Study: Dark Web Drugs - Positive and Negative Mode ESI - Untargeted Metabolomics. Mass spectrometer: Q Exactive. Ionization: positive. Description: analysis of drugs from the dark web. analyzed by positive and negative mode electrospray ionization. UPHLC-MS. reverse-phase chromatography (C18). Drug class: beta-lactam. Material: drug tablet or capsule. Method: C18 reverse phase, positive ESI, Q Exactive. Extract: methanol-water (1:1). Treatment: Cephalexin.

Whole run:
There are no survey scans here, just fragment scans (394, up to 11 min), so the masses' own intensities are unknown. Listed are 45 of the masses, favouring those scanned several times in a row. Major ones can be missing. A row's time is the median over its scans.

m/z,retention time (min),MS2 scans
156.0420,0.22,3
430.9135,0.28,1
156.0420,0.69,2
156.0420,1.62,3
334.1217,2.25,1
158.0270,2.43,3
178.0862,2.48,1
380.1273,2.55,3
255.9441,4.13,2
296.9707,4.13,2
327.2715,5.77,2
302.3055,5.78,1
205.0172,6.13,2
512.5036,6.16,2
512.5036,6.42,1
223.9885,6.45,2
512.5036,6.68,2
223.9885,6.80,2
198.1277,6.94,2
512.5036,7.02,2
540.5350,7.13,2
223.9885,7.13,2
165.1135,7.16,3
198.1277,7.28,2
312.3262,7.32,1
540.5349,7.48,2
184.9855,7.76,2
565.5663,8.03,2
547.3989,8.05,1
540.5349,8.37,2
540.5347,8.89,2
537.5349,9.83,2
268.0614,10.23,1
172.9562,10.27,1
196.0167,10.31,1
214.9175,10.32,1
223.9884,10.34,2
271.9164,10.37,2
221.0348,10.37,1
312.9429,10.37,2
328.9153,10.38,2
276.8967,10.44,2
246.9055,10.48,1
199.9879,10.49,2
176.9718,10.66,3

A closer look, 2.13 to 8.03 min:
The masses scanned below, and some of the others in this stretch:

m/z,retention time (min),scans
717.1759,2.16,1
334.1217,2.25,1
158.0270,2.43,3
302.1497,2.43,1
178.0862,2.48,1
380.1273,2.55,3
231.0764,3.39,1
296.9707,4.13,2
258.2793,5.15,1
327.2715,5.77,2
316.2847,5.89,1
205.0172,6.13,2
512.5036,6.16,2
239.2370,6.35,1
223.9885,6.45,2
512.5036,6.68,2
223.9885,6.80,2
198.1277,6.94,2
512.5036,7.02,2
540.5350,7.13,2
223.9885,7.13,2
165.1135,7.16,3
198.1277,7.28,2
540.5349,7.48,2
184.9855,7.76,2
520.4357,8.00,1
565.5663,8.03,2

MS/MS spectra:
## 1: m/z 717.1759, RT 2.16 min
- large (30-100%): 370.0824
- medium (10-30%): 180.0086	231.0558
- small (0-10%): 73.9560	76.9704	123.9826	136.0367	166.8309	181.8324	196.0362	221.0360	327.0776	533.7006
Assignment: Ion formula probably C32H34N6NaO8S2+.
Assigned peaks: 123.9826: C3H3NNaOS+; 136.0367: C5H7NNaO2+; 196.0362: C10H7NNaO2+

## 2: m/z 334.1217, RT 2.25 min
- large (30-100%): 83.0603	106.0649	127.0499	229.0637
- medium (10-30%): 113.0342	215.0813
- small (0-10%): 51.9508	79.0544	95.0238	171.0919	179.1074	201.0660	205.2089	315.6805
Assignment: Ion C16H20N3O3S+; neutral C16H19N3O3S, RDBE 9; structure open.
Assigned peaks: 83.0603: C4H7N2+; 95.0238: C4H3N2O+; 106.0649: C7H8N+; 113.0342: C4H5N2O2+; 127.0499: C5H7N2O2+; 201.0660: C11H9N2O2+ (C5H11NOS lost); 215.0813: C12H11N2O2+ (C4H9NOS lost); 229.0637: C9H13N2O3S+ (C7H7N lost)

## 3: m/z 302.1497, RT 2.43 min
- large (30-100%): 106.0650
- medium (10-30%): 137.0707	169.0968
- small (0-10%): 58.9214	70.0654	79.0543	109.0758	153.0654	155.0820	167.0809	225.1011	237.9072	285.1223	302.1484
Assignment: Ion formula probably C16H20N3O3+.
Assigned peaks: 70.0654: C4H8N+; 106.0650: C7H8N+ (C9H12N2O3 lost); 109.0758: C6H9N2+ (C10H11NO3 lost); 137.0707: C7H9N2O+ (C9H11NO2 lost); 169.0968: C8H13N2O2+ (C8H7NO lost); 225.1011: C14H13N2O+ (C2H7NO2 lost); 302.1484: precursor

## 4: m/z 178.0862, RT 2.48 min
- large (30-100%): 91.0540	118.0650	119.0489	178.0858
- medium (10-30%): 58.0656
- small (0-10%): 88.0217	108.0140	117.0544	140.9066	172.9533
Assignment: Likely formula C10H11NO2 ([M+H]+, ion C10H12NO2+).
Assigned peaks: 58.0656: C3H8N+ (C7H4O2 lost); 91.0540: C7H7+ (C3H5NO2 lost); 118.0650: C8H8N+ (C2H4O2 lost); 119.0489: C8H7O+ (C2H5NO lost); 178.0858: precursor

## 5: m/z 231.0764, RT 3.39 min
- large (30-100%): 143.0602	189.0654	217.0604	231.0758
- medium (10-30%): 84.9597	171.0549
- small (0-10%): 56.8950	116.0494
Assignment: Likely formula C12H10N2O3 ([M+H]+, ion C12H11N2O3+).
Assigned peaks: 116.0494: C8H6N+ (C4H5NO3 lost); 143.0602: C9H7N2+ (C3H4O3 lost); 171.0549: C10H7N2O+ (C2H4O2 lost); 189.0654: C10H9N2O2+ (C2H2O lost); 217.0604: C11H9N2O3+ (CH2 lost); 231.0758: precursor

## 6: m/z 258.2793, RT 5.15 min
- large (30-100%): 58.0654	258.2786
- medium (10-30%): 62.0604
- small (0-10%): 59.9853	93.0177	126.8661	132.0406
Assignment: Composition C16H36NO+; not identified further.
Assigned peaks: 58.0654: C3H8N+; 62.0604: C2H8NO+ (C14H28 lost); 258.2786: precursor

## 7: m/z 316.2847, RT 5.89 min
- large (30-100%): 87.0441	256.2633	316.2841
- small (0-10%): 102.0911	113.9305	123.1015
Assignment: Tentatively 2-[dodecyl(2-hydroxyethyl)amino]ethyl acetate, CCCCCCCCCCCCN(CCO)CCOC(C)=O or a related isomer (C18H37NO3, [M+H]+).
Assigned peaks: 87.0441: C4H7O2+; 102.0911: C5H12NO+; 256.2633: C16H34NO+ (C2H4O2 lost); 316.2841: precursor
Structure candidates for C18H37NO3 [M+H]+, most likely first: 0.28 2-[dodecyl(2-hydroxyethyl)amino]ethyl acetate, CCCCCCCCCCCCN(CCO)CCOC(C)=O; 0.72 other

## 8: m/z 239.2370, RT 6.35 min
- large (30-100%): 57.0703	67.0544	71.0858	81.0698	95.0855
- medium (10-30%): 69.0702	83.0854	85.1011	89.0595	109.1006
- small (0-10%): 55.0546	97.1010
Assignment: Composition C16H31O+; not identified further. Likely class: Fatty Acyls.
Assigned peaks: 55.0546: C4H7+ (C12H24O lost); 57.0703: C4H9+ (C12H22O lost); 67.0544: C5H7+ (C11H24O lost); 69.0702: C5H9+ (C11H22O lost); 71.0858: C5H11+ (C11H20O lost); 81.0698: C6H9+ (C10H22O lost); 83.0854: C6H11+ (C10H20O lost); 85.1011: C6H13+ (C10H18O lost); 95.0855: C7H11+ (C9H20O lost); 97.1010: C7H13+ (C9H18O lost); 109.1006: C8H13+ (C8H18O lost)

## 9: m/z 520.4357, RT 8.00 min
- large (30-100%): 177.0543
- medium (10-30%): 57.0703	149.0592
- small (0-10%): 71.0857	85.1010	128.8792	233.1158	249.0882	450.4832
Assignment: Likely formula C32H54O4 ([M+NH4]+, ion C32H58NO4+).
Assigned peaks: 57.0703: C4H9+; 71.0857: C5H11+; 85.1010: C6H13+; 149.0592: C9H9O2+; 177.0543: C10H9O3+

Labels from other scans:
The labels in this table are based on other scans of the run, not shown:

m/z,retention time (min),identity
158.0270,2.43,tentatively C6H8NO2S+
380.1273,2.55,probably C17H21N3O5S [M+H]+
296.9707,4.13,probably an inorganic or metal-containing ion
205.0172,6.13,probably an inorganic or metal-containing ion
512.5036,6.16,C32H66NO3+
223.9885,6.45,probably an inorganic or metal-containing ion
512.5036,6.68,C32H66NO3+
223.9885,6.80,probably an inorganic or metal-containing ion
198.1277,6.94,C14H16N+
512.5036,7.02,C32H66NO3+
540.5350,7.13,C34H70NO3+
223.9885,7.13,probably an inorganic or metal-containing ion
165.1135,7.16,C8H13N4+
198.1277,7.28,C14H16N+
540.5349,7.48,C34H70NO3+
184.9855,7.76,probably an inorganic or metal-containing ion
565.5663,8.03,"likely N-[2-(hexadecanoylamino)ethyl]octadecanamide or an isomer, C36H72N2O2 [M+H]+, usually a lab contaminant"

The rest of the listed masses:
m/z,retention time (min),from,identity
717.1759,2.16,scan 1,tentatively C32H34N6NaO8S2+
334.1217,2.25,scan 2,C16H20N3O3S+
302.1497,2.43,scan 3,tentatively C16H20N3O3+
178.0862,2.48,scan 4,probably C10H11NO2 [M+H]+
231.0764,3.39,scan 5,probably C12H10N2O3 [M+H]+
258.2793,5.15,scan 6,C16H36NO+
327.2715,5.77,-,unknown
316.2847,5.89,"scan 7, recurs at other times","tentatively 2-[dodecyl(2-hydroxyethyl)amino]ethyl acetate or an isomer, C18H37NO3 [M+H]+, usually a lab contaminant (perhaps background, or a peak's tail)"
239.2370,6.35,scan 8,C16H31O+
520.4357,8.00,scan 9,probably C32H54O4 [M+NH4]+